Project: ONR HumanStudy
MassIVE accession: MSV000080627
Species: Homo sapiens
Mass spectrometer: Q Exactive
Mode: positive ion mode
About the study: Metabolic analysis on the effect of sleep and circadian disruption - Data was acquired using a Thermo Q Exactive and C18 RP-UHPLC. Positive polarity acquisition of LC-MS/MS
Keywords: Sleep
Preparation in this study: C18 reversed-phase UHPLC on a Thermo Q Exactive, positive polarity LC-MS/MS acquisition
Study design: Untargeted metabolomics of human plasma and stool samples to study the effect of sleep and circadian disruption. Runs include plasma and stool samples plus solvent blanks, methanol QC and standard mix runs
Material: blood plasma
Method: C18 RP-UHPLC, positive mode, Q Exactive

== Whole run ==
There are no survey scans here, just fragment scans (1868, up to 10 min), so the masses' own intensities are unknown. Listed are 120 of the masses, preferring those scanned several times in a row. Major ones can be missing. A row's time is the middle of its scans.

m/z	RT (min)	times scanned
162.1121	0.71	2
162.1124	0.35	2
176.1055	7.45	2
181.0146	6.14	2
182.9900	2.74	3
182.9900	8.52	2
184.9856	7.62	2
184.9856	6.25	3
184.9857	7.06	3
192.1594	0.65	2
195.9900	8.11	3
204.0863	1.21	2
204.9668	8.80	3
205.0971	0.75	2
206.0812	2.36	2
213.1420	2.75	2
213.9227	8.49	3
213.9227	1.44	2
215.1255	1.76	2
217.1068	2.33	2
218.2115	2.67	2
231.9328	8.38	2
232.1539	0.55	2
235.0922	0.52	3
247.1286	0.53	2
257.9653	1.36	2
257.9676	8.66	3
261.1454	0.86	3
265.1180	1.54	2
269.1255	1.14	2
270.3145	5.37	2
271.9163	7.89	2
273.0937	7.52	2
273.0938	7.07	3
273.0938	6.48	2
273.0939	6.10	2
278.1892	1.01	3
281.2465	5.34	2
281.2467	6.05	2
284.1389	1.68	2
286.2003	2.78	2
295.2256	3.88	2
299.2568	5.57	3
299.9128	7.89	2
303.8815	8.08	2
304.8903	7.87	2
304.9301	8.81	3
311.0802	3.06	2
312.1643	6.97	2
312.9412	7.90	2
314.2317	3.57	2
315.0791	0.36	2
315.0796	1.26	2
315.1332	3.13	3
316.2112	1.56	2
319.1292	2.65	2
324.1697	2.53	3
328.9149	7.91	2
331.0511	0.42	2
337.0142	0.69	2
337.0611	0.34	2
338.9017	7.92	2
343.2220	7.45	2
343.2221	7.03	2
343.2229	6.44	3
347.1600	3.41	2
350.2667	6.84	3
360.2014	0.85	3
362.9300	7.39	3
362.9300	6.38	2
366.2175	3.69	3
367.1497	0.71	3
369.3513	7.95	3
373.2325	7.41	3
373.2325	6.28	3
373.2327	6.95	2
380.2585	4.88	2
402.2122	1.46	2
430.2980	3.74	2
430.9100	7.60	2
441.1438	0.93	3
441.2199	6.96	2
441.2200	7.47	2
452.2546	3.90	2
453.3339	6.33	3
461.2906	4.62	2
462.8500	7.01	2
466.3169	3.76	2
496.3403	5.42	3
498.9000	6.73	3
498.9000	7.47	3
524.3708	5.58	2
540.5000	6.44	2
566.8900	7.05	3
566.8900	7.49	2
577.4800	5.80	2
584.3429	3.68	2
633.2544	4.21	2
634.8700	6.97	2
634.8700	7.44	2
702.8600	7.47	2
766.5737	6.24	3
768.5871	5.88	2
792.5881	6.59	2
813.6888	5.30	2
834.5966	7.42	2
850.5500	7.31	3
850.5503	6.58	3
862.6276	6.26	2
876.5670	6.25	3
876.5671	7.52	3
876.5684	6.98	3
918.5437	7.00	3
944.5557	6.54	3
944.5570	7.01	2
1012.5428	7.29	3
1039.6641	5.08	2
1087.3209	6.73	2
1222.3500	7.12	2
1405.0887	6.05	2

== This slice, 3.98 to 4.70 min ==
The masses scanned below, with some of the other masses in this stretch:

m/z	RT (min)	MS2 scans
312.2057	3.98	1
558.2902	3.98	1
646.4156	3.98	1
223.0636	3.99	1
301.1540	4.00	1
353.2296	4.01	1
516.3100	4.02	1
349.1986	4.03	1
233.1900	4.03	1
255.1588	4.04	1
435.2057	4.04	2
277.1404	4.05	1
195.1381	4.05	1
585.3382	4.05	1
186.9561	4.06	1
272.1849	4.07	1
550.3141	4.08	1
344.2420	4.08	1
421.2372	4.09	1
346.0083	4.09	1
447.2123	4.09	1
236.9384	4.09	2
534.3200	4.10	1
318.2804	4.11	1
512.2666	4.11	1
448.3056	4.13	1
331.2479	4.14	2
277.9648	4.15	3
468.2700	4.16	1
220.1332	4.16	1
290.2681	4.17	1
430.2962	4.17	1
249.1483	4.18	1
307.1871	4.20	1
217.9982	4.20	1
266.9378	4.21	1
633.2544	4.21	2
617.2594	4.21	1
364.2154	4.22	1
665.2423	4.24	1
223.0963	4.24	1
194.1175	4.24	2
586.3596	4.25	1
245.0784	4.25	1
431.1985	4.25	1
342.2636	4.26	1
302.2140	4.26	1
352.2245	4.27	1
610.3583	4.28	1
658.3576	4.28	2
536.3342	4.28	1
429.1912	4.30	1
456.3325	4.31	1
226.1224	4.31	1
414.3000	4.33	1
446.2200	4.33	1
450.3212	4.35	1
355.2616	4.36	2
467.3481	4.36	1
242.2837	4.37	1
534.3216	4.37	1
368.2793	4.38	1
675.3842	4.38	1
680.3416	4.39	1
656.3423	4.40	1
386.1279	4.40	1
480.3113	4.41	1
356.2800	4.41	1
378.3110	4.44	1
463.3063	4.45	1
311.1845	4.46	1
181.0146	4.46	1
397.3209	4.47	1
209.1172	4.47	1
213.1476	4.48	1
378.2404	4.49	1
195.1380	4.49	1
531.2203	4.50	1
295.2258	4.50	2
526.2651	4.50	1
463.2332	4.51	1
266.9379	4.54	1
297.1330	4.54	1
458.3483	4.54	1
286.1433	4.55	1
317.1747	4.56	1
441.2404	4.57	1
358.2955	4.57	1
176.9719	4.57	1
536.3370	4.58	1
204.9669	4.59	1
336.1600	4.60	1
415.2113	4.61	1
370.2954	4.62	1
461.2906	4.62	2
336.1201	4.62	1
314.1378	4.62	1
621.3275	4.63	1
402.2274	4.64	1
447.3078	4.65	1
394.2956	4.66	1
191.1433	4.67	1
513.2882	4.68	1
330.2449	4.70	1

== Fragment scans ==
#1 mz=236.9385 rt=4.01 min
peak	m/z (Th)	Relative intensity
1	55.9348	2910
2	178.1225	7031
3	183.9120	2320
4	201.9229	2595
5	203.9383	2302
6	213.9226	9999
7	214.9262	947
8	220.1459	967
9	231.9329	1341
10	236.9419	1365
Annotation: Likely inorganic or metal-containing ion.

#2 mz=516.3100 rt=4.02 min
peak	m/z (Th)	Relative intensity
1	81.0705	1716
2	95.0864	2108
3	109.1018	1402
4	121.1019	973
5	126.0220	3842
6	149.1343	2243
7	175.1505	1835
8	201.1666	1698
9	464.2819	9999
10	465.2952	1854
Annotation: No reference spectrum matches. Formula: undetermined. By mass alone: 121.1019 C9H13+, 109.1018 C8H13+, 95.0864 C7H11+, 81.0705 C6H9+.

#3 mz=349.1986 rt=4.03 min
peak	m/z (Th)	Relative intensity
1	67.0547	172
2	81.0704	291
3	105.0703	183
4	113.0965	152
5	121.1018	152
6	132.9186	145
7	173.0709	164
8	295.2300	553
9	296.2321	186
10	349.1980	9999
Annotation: Ion formula C18H30NaO5+; adduct and structure open. This ion alone may not settle the call.
Peak formulas, by exact mass:
67.0547 C5H7+
81.0704 C6H9+
105.0703 C8H9+
113.0965 C7H13O+
121.1018 C9H13+
349.1980 C18H30NaO5+ (precursor)

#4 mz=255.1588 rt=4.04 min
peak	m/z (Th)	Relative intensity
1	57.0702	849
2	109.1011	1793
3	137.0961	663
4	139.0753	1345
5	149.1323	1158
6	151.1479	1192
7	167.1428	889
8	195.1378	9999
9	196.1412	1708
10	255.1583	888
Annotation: C14H23O4+; most likely C14H22O4 as [M+H]+. No structure assigned.
Peak formulas, by exact mass:
57.0702 C4H9+ (C10H14O4 lost)
109.1011 C8H13+ (C6H10O4 lost)
137.0961 C9H13O+ (C5H10O3 lost)
139.0753 C8H11O2+ (C6H12O2 lost)
149.1323 C11H17+ (C3H6O4 lost)
151.1479 C11H19+ (C3H4O4 lost)
167.1428 C11H19O+ (C3H4O3 lost)
195.1378 C12H19O2+ (C2H4O2 lost)
255.1583 C14H23O4+ (precursor)

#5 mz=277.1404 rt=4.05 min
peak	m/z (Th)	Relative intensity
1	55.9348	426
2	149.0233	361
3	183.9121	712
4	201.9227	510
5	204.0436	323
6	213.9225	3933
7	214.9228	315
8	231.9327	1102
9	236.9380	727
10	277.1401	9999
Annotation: Appears at about the same time as scan 4, and the two masses fit one molecule, C14H22O4, as [M+H]+ there and [M+Na]+ here. So this ion is probably C14H22NaO4+.

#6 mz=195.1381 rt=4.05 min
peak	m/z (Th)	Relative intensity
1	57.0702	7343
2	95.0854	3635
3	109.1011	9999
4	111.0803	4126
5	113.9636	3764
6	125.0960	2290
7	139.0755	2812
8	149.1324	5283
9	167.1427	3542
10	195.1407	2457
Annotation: Ion formula C12H19O2+; adduct and structure open.
Peak formulas, by exact mass:
57.0702 C4H9+ (C8H10O2 lost)
95.0854 C7H11+ (C5H8O2 lost)
109.1011 C8H13+ (C4H6O2 lost)
111.0803 C7H11O+ (C5H8O lost)
125.0960 C8H13O+ (C4H6O lost)
139.0755 C8H11O2+ (C4H8 lost)
149.1324 C11H17+ (CH2O2 lost)
167.1427 C11H19O+ (CO lost)

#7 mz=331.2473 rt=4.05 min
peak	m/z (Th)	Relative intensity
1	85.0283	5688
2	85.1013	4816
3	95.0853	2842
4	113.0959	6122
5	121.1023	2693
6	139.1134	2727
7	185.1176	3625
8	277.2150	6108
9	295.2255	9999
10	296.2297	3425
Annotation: C18H35O5+; most likely C18H34O5 as [M+H]+. No structure assigned.
Peak formulas, by exact mass:
85.0283 C4H5O2+
85.1013 C6H13+
95.0853 C7H11+
113.0959 C7H13O+
185.1176 C10H17O3+ (C8H18O2 lost)
277.2150 C18H29O2+ (3 H2O lost)
295.2255 C18H31O3+ (2 H2O lost)

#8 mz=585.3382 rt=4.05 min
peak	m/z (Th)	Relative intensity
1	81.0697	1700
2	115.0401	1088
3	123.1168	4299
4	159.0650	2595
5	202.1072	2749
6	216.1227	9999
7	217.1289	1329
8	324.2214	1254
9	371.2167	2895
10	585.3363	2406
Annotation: Best ion formula, uncertain: C29H49N2O10+.
Peak formulas, by exact mass:
81.0697 C6H9+
123.1168 C9H15+
159.0650 C7H11O4+
202.1072 C9H16NO4+
216.1227 C10H18NO4+
371.2167 C18H31N2O6+
585.3363 C29H49N2O10+ (precursor)

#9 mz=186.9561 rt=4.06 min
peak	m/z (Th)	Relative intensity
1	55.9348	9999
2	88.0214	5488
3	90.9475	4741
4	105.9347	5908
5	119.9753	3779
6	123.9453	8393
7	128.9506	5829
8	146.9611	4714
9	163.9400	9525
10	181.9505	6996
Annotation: Likely inorganic or metal-containing ion.

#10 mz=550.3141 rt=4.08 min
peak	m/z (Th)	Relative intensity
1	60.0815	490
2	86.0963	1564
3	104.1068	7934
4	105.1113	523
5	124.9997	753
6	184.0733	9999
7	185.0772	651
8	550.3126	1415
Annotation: Ion formula C26H49NO9P+; adduct and structure open.
Peak formulas, by exact mass:
60.0815 C3H10N+
86.0963 C5H12N+
104.1068 C5H14NO+
124.9997 C2H6O4P+
184.0733 C5H15NO4P+
550.3126 C26H49NO9P+ (precursor)

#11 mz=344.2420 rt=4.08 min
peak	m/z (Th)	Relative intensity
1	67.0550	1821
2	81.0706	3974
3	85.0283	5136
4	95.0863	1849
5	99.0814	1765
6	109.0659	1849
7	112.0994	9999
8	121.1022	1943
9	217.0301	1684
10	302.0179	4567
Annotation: [M+H]+ of CAR 11:1;O, C18H33NO5 (rule-based lipid annotation).
Peak formulas, by exact mass:
67.0550 C5H7+
81.0706 C6H9+
85.0283 C4H5O2+
95.0863 C7H11+
99.0814 C6H11O+

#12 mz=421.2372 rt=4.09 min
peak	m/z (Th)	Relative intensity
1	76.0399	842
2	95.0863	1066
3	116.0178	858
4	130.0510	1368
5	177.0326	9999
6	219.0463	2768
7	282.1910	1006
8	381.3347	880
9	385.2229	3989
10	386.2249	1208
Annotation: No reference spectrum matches. Formula: undetermined. By mass alone: 95.0863 C7H11+, 76.0399 C2H6NO2+.

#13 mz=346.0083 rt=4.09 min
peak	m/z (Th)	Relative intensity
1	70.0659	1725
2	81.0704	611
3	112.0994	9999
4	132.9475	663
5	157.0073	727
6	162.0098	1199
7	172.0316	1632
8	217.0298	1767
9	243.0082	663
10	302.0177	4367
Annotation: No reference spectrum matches. Formula: undetermined. Losses from the precursor: CO2 to 302.0177. By mass alone: 81.0704 C6H9+, 70.0659 C4H8N+. Possible markers: 70.0659 (proline immonium).

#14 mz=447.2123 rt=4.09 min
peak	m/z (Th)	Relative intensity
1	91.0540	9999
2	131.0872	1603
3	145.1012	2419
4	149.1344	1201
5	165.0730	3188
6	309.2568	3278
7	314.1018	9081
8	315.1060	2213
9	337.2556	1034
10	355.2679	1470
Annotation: Best ion formula, uncertain: C23H31N2O7+.
Peak formulas, by exact mass:
91.0540 C7H7+
145.1012 C11H13+
314.1018 C17H16NO5+ (C6H15NO2 lost)

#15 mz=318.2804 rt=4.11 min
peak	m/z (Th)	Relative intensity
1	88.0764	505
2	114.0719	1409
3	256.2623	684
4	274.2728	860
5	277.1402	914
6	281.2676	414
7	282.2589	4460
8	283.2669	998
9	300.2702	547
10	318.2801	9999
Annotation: Best ion formula, uncertain: C21H36NO+. This spectrum alone may not be enough to confirm it.

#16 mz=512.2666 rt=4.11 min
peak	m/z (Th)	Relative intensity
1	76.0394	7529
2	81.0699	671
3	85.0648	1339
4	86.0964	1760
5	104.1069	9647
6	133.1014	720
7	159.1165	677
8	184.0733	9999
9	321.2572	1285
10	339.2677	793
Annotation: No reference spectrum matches. Formula: undetermined. By mass alone: 159.1165 C12H15+, 133.1014 C10H13+, 104.1069 C5H14NO+, 86.0964 C5H12N+, 81.0699 C6H9+, 76.0394 C2H6NO2+. Possible markers: 104.1069 (choline).

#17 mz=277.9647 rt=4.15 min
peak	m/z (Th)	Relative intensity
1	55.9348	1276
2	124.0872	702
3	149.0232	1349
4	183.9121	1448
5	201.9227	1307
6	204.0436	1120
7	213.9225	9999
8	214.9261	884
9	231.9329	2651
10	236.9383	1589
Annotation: Likely inorganic or metal-containing ion.

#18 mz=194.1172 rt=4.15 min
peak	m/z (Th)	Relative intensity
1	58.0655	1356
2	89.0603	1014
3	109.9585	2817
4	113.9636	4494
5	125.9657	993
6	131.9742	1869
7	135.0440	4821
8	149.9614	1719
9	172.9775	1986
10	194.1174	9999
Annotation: Best ion formula, uncertain: C11H16NO2+.

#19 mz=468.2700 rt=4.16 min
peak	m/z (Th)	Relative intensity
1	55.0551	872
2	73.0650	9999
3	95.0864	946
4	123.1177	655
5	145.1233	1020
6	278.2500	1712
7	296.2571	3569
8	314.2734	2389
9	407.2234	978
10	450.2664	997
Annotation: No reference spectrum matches. Formula: undetermined. By mass alone: 123.1177 C9H15+, 95.0864 C7H11+, 73.0650 C4H9O+, 55.0551 C4H7+.

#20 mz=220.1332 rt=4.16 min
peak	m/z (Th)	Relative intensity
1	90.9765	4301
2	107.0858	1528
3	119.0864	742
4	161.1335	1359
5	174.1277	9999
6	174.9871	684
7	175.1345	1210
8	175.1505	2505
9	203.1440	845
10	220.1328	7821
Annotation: C13H18NO2+; most likely C13H17NO2 as [M+H]+. No structure assigned.
Candidates for C13H17NO2 [M+H]+, with the chance of each:
0.14 Pethidinic acid, CN1CCC(C(=O)O)(c2ccccc2)CC1
0.86 other
Peak formulas, by exact mass:
107.0858 C8H11+ (C5H7NO2 lost)
119.0864 C9H11+ (C4H7NO2 lost)
174.1277 C12H16N+ (CH2O2 lost)
175.1345 C12H17N+•
220.1328 C13H18NO2+ (precursor)

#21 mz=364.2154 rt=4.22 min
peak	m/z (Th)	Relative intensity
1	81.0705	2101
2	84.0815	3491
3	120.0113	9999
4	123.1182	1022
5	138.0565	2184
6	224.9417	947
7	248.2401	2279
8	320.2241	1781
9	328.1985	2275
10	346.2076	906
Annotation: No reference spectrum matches. Candidate ion formulas, none certain: C17H34NO5S+, score 0.27. Losses from the precursor: CO2 to 320.2241. By mass alone: 84.0815 C5H10N+, 81.0705 C6H9+. Possible markers: 84.0815 (lysine or pipecolate immonium).

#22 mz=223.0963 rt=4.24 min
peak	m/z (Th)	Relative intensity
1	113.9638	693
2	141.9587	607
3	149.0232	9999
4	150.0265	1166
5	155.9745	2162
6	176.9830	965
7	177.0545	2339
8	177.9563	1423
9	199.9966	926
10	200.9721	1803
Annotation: Best structure, with high confidence: Diethyl phthalate, CCOC(=O)c1ccccc1C(=O)OCC (C12H14O4, [M+H]+). Class: Benzene and substituted derivatives.
Candidates for C12H14O4 [M+H]+, with the chance of each:
0.93 Diethyl phthalate, CCOC(=O)c1ccccc1C(=O)OCC
0.07 other
Peak formulas, by exact mass:
149.0232 C8H5O3+ (C4H10O lost)
177.0545 C10H9O3+ (C2H6O lost)

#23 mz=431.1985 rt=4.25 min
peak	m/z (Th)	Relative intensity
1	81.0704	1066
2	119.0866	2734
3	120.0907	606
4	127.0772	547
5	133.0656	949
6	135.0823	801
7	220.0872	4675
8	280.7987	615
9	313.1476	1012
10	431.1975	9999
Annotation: Ion formula C27H23N6+; adduct and structure open. A better scan would help confirm this.

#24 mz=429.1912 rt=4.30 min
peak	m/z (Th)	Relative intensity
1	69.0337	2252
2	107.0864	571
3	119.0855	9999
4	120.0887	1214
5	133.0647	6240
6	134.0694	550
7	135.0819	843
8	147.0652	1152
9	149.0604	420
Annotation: Ion formula C24H29O7+; adduct and structure open.
Peak formulas, by exact mass:
69.0337 C4H5O+
107.0864 C8H11+
119.0855 C9H11+
133.0647 C9H9O+
147.0652 C6H11O4+
149.0604 C9H9O2+

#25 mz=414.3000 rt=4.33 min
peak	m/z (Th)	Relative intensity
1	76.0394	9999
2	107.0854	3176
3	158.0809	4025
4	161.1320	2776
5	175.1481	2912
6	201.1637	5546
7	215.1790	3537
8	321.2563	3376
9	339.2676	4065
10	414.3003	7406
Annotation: Ion formula C26H40NO3+; adduct and structure open. Class: Steroids and steroid derivatives. Possibly formed in the source.
Peak formulas, by exact mass:
76.0394 C2H6NO2+
107.0854 C8H11+
158.0809 C7H12NO3+
161.1320 C12H17+
175.1481 C13H19+
201.1637 C15H21+
215.1790 C16H23+ (C10H17NO3 lost)
321.2563 C24H33+ (C2H7NO3 lost)
339.2676 C24H35O+ (C2H5NO2 lost)
414.3003 C26H40NO3+ (precursor)

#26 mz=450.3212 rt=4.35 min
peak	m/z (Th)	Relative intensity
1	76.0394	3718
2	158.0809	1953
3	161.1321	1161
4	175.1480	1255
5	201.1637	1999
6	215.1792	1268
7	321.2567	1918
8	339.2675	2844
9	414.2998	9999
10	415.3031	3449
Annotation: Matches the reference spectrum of Glycoursodeoxycholic acid. Formula C26H43NO5, ion [M+H]+, structure CC(CCC(=O)NCC(=O)O)C1CCC2C3C(O)CC4CC(O)CCC4(C)C3CCC12C. Could also be glycodeoxycholic acid (CC(CCC(=O)NCC(=O)O)C1CCC2C3CCC4CC(O)CCC4(C)C3CC(O)C12C). Belongs to Steroids and steroid derivatives.
Peak formulas, by exact mass:
76.0394 C2H6NO2+
158.0809 C7H12NO3+
161.1321 C12H17+
175.1480 C13H19+
201.1637 C15H21+
215.1792 C16H23+
321.2567 C24H33+
339.2675 C24H35O+
414.2998 C26H40NO3+ (2 H2O lost)

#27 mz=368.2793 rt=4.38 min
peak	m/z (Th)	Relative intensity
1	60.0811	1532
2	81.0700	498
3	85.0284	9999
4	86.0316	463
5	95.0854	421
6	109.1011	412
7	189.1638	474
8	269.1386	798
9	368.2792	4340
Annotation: Ion formula C21H38NO4+; adduct and structure open. Class: Fatty Acyls.
Peak formulas, by exact mass:
60.0811 C3H10N+
81.0700 C6H9+
85.0284 C4H5O2+
95.0854 C7H11+
109.1011 C8H13+
189.1638 C14H21+ (C7H17NO4 lost)
368.2792 C21H38NO4+ (precursor)

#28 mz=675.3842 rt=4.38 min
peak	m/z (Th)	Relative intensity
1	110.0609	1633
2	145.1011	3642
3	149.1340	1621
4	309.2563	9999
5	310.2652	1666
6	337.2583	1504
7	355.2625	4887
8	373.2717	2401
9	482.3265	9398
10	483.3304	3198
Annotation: Best ion formula, uncertain: C36H55N2O10+. This ion alone may not settle the call.
Peak formulas, by exact mass:
110.0609 C6H8NO+
145.1011 C11H13+
309.2563 C23H33+
310.2652 C23H34+•
337.2583 C17H37O6+
355.2625 C24H35O2+
482.3265 C30H44NO4+ (C6H11NO6 lost)

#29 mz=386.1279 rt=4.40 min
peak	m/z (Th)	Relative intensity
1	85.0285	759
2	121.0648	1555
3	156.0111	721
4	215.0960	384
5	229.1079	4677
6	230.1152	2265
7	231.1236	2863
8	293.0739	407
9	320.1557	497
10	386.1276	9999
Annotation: C18H20N5O3S+; most likely C18H19N5O3S as [M+H]+. No structure assigned.
Peak formulas, by exact mass:
85.0285 C4H5O2+
121.0648 C8H9O+
156.0111 C6H6NO2S+
215.0960 C8H15N4OS+ (C10H5NO2 lost)
229.1079 C12H13N4O+ (C6H7NO2S lost)
230.1152 C12H14N4O+•
231.1236 C12H15N4O+ (C6H5NO2S lost)
293.0739 C17H13N2OS+ (CH7N3O2 lost)
386.1276 C18H20N5O3S+ (precursor)

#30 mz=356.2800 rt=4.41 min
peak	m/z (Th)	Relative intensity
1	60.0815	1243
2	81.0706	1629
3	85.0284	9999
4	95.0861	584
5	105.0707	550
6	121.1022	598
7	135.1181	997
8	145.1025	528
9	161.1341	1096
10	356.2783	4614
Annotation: Likely the lipid CAR 13:1 (C20H38NO4, [M]+).
Peak formulas, by exact mass:
60.0815 C3H10N+
81.0706 C6H9+
85.0284 C4H5O2+
95.0861 C7H11+
105.0707 C8H9+
356.2783 C20H38NO4+ (precursor)

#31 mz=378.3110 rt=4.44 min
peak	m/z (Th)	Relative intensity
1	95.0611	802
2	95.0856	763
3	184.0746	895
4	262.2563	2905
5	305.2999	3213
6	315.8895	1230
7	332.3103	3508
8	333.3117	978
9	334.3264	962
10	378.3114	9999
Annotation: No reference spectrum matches. Formula: undetermined. By mass alone: 95.0856 C7H11+, 95.0611 C5H7N2+.

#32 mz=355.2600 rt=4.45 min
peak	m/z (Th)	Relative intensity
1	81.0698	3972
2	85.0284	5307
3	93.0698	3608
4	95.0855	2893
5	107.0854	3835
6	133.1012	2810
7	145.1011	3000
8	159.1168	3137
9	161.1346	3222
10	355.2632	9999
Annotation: Ion formula C24H35O2+; adduct and structure open. Class: Steroids and steroid derivatives.
Candidates for C24H38O4 [M+H-2H2O]+, with the chance of each:
0.07 CC(CCC(=O)O)=C1CCC2C3C(O)CC4CC(O)CCC4(C)C3CCC12C
0.03 CC(C=CC(=O)O)C1CCC2C3CC(O)C4CC(O)CCC4(C)C3CCC12C (in silico)
0.90 other
Peak formulas, by exact mass:
81.0698 C6H9+
85.0284 C4H5O2+
93.0698 C7H9+
95.0855 C7H11+
107.0854 C8H11+
133.1012 C10H13+
145.1011 C11H13+
159.1168 C12H15+ (C12H20O2 lost)
355.2632 C24H35O2+ (precursor)

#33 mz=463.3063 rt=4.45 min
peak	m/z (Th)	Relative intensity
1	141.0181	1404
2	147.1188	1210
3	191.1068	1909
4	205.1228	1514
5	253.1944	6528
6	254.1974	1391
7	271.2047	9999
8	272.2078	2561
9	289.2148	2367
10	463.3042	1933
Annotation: C27H43O6+; most likely C27H42O6 as [M+H]+. No structure assigned. Class: Steroids and steroid derivatives.
Peak formulas, by exact mass:
141.0181 C6H5O4+
191.1068 C12H15O2+
205.1228 C13H17O2+
253.1944 C19H25+
271.2047 C19H27O+ (C8H16O5 lost)
289.2148 C19H29O2+ (C8H14O4 lost)
463.3042 C27H43O6+ (precursor)

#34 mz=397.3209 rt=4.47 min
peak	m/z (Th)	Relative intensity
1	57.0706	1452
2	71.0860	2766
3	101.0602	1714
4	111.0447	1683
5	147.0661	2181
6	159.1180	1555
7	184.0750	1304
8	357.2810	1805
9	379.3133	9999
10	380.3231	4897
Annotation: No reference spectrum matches. Formula: undetermined. By mass alone: 111.0447 C6H7O2+, 101.0602 C5H9O2+, 71.0860 C5H11+, 57.0706 C4H9+.

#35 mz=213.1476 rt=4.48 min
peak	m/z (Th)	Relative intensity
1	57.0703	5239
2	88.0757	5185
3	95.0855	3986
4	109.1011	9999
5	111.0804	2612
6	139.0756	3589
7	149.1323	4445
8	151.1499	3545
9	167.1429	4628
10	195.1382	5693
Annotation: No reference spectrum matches. Formula: undetermined. Losses from the precursor: H2O to 195.1382, CH2O2 to 167.1429, CH2O2 + H2O to 149.1323. By mass alone: 149.1323 C11H17+, 109.1011 C8H13+, 95.0855 C7H11+, 57.0703 C4H9+.

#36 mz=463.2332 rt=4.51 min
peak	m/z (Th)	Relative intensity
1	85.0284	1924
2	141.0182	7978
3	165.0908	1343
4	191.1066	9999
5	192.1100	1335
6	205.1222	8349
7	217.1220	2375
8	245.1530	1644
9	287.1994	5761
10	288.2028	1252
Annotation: Ion formula C25H35O8+; adduct and structure open.
Peak formulas, by exact mass:
85.0284 C4H5O2+
141.0182 C6H5O4+
165.0908 C10H13O2+
191.1066 C12H15O2+
205.1222 C13H17O2+
217.1220 C14H17O2+
245.1530 C16H21O2+
287.1994 C19H27O2+ (C6H8O6 lost)

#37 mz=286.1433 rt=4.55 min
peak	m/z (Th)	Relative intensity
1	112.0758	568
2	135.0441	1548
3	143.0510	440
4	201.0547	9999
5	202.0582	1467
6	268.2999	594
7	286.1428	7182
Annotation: Putatively Piperine (C17H19NO3, [M+H]+): O=C(C=CC=Cc1ccc2c(c1)OCO2)N1CCCCC1 A positional isomer or stereoisomer could give the same spectrum. Belongs to Alkaloids and derivatives.
Peak formulas, by exact mass:
112.0758 C6H10NO+ (C11H10O2 lost)
135.0441 C8H7O2+ (C9H13NO lost)
201.0547 C12H9O3+ (C5H11N lost)
286.1428 C17H20NO3+ (precursor)

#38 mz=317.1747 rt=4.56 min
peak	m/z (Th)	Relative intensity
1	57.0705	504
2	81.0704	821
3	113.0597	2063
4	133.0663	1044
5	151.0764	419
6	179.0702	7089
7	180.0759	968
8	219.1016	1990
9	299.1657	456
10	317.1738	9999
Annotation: C19H25O4+; most likely C19H24O4 as [M+H]+. No structure assigned.
Peak formulas, by exact mass:
57.0705 C4H9+
81.0704 C6H9+
113.0597 C6H9O2+
179.0702 C10H11O3+ (C9H14O lost)
219.1016 C13H15O3+ (C6H10O lost)
299.1657 C19H23O3+ (H2O lost)
317.1738 C19H25O4+ (precursor)

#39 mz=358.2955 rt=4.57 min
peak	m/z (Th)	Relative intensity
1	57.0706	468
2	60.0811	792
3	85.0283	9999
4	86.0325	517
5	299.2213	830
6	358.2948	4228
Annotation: Level 3: CAR 13:0 | C20H39NO4 | [M+H]+.
Peak formulas, by exact mass:
57.0706 C4H9+
60.0811 C3H10N+
85.0283 C4H5O2+
299.2213 C17H31O4+ (C3H9N lost)
358.2948 C20H40NO4+ (precursor)

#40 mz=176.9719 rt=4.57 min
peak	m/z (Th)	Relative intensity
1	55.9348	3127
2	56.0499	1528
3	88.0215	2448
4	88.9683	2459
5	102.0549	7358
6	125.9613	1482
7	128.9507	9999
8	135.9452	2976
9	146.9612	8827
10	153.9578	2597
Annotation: Likely inorganic or metal-containing ion.

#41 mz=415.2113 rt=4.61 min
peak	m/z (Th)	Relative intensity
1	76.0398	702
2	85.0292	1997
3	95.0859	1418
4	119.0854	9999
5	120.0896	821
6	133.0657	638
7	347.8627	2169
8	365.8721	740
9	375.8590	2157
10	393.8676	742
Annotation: Ion formula C24H31O6+; adduct and structure open.
Candidates for C24H30O6 [M+H]+, with the chance of each:
0.41 Austinoneol, C=C1C2(C)CC3=C(C)C4(C=CC(=O)OC4(C)C)CCC3(C)C1(C(=O)OC)C(=O)C2O
0.59 other
Peak formulas, by exact mass:
85.0292 C4H5O2+
95.0859 C7H11+
119.0854 C9H11+
133.0657 C9H9O+

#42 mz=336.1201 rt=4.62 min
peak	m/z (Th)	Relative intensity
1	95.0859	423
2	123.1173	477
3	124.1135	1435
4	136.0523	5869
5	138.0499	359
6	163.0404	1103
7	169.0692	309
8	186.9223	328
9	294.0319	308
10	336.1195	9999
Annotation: [M+Na]+ of C18H19NO4, probably Coumarin 314, CCOC(=O)c1cc2cc3c4c(c2oc1=O)CCCN4CCC3. Class: Coumarins and derivatives. This ion alone may not settle the call.
Peak formulas, by exact mass:
95.0859 C7H11+
123.1173 C9H15+
136.0523 C8H8O2+•
336.1195 C18H19NNaO4+ (precursor)

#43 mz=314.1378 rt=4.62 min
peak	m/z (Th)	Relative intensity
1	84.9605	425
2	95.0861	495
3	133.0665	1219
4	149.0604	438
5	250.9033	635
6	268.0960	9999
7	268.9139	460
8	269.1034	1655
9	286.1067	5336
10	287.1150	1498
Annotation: Appears at about the same time as scan 42, and together they fit one molecule, C18H19NO4, as [M+Na]+ there and [M+H]+ here. That would make the ion C18H20NO4+.
Peak formulas, by exact mass:
95.0861 C7H11+
149.0604 C9H9O2+ (C9H11NO2 lost)
268.0960 C16H14NO3+ (C2H6O lost)
269.1034 C16H15NO3+•
286.1067 C16H16NO4+ (C2H4 lost)
287.1150 C16H17NO4+•

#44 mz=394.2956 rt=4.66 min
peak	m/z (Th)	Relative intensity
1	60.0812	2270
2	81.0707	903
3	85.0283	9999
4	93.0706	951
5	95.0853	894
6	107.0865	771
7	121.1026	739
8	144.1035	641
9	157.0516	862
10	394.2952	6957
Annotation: Ion formula C23H40NO4+; adduct and structure open. Class: Fatty Acyls.
Peak formulas, by exact mass:
60.0812 C3H10N+
81.0707 C6H9+
85.0283 C4H5O2+
93.0706 C7H9+
95.0853 C7H11+
107.0865 C8H11+
394.2952 C23H40NO4+ (precursor)

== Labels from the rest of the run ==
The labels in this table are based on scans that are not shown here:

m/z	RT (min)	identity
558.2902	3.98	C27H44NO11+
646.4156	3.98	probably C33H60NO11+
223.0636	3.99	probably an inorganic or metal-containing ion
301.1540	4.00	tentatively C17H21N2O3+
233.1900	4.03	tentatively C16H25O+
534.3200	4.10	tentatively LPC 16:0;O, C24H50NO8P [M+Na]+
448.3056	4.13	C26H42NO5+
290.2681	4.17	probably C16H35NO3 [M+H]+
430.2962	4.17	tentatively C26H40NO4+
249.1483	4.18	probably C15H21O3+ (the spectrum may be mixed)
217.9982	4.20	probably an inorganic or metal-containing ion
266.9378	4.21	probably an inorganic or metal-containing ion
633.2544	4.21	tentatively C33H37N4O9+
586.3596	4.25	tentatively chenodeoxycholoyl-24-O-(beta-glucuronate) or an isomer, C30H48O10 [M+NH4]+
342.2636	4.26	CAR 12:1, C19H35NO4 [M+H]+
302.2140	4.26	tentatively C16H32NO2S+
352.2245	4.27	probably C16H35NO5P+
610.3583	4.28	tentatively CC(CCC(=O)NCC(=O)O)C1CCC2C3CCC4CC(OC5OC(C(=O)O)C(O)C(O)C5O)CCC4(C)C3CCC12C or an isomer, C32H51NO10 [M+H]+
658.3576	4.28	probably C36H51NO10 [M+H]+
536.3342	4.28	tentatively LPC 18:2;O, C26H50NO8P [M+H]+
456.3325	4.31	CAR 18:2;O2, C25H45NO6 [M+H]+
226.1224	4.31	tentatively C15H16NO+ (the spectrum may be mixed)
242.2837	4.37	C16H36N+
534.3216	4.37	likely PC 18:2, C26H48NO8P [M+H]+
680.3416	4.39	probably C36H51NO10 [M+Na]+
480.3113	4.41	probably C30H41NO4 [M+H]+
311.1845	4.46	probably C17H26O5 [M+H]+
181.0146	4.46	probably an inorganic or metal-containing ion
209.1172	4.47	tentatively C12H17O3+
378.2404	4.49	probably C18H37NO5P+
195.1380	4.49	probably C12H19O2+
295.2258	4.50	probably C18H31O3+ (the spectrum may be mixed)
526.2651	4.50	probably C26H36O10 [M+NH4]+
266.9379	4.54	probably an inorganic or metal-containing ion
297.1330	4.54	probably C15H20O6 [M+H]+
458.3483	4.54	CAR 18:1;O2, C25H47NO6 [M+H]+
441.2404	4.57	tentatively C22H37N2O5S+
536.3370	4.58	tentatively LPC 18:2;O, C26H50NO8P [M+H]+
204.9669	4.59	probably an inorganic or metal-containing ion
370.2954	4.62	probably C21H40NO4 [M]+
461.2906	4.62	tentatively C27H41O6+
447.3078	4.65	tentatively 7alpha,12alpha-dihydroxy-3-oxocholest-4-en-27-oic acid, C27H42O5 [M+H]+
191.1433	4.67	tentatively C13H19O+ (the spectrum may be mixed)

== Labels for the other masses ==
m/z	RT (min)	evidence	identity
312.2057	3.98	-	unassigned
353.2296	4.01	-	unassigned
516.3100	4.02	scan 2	unassigned
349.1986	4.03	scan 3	probably C18H30NaO5+
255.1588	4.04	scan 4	probably C14H22O4 [M+H]+
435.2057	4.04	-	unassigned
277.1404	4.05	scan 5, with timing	probably [M+Na]+ of the molecule that gives 255.1588 (C14H22O4)
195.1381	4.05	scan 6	C12H19O2+
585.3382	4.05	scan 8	tentatively C29H49N2O10+
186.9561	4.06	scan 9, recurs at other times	probably an inorganic or metal-containing ion (perhaps background, or a peak's tail)
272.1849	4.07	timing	probably [M+NH4]+ of the molecule that gives 255.1588 (C14H22O4)
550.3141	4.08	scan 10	C26H49NO9P+
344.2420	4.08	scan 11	CAR 11:1;O, C18H33NO5 [M+H]+
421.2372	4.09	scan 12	unassigned
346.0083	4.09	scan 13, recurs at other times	unassigned (perhaps background, or a peak's tail)
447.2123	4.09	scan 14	tentatively C23H31N2O7+
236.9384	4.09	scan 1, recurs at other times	probably an inorganic or metal-containing ion (perhaps background, or a peak's tail)
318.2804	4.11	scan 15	tentatively C21H36NO+
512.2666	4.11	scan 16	unassigned
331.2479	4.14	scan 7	probably C18H34O5 [M+H]+
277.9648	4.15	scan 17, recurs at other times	probably an inorganic or metal-containing ion (perhaps background, or a peak's tail)
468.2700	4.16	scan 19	unassigned
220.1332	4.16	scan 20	probably C13H17NO2 [M+H]+
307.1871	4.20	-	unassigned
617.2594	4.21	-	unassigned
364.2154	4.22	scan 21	unassigned
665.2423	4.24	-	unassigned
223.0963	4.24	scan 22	Diethyl phthalate, C12H14O4 [M+H]+, usually a lab contaminant
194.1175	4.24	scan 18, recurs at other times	tentatively C11H16NO2+ (perhaps background, or a peak's tail)
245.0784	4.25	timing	probably [M+Na]+ of the molecule that gives 223.0963 (Diethyl phthalate), usually a lab contaminant
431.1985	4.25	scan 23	probably C27H23N6+
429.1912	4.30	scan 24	C24H29O7+
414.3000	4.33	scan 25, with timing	probably [M+H-2H2O]+ of the molecule that gives 450.3212 (putatively Glycoursodeoxycholic acid or an isomer)
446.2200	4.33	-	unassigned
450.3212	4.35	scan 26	putatively Glycoursodeoxycholic acid or an isomer, C26H43NO5 [M+H]+
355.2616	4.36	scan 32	C24H35O2+
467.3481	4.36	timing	probably [M+NH4]+ of the molecule that gives 450.3212 (putatively Glycoursodeoxycholic acid or an isomer)
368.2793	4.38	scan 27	C21H38NO4+
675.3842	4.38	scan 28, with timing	probably [M+NH4]+ of the molecule that gives 680.3416 (C36H51NO10)
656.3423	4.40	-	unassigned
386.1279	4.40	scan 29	probably C18H19N5O3S [M+H]+
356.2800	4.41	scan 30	likely CAR 13:1, C20H38NO4 [M]+
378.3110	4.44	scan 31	unassigned
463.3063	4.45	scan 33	probably C27H42O6 [M+H]+
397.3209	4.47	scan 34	unassigned
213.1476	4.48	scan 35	unassigned
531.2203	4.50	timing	probably [M+Na]+ of the molecule that gives 526.2651 (C26H36O10)
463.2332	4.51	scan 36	C25H35O8+
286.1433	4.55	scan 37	putatively Piperine, C17H19NO3 [M+H]+
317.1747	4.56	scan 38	probably C19H24O4 [M+H]+
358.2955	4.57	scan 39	CAR 13:0, C20H39NO4 [M+H]+
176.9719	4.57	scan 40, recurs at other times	probably an inorganic or metal-containing ion (perhaps background, or a peak's tail)
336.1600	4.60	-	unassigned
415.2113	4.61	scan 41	C24H31O6+
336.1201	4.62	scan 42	likely Coumarin 314, C18H19NO4 [M+Na]+, usually a lab contaminant
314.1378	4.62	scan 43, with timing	probably [M+H]+ of the molecule that gives 336.1201 (likely Coumarin 314), usually a lab contaminant
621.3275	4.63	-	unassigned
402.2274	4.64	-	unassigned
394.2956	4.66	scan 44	C23H40NO4+
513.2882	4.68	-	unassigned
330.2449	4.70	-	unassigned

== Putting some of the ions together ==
- At 4.04 min, 3 masses probably come from one molecule, C14H22O4: 255.1588 [M+H]+, 277.1404 [M+Na]+ and 272.1849 [M+NH4]+.
- At 4.24 min, 2 masses probably come from one molecule, Diethyl phthalate (C12H14O4), usually a lab contaminant: 223.0963 [M+H]+ and 245.0784 [M+Na]+.
- At 4.35 min, 3 masses probably come from one molecule, putatively Glycoursodeoxycholic acid or an isomer (C26H43NO5): 450.3212 [M+H]+, 467.3481 [M+NH4]+ and 414.3000 [M+H-2H2O]+.
- At 4.39 min, 2 masses probably come from one molecule, C36H51NO10: 680.3416 [M+Na]+ and 675.3842 [M+NH4]+.
- At 4.50 min, 2 masses probably come from one molecule, C26H36O10: 526.2651 [M+NH4]+ and 531.2203 [M+Na]+.
- At 4.62 min, 2 masses probably come from one molecule, likely Coumarin 314 (C18H19NO4), usually a lab contaminant: 336.1201 [M+Na]+ and 314.1378 [M+H]+.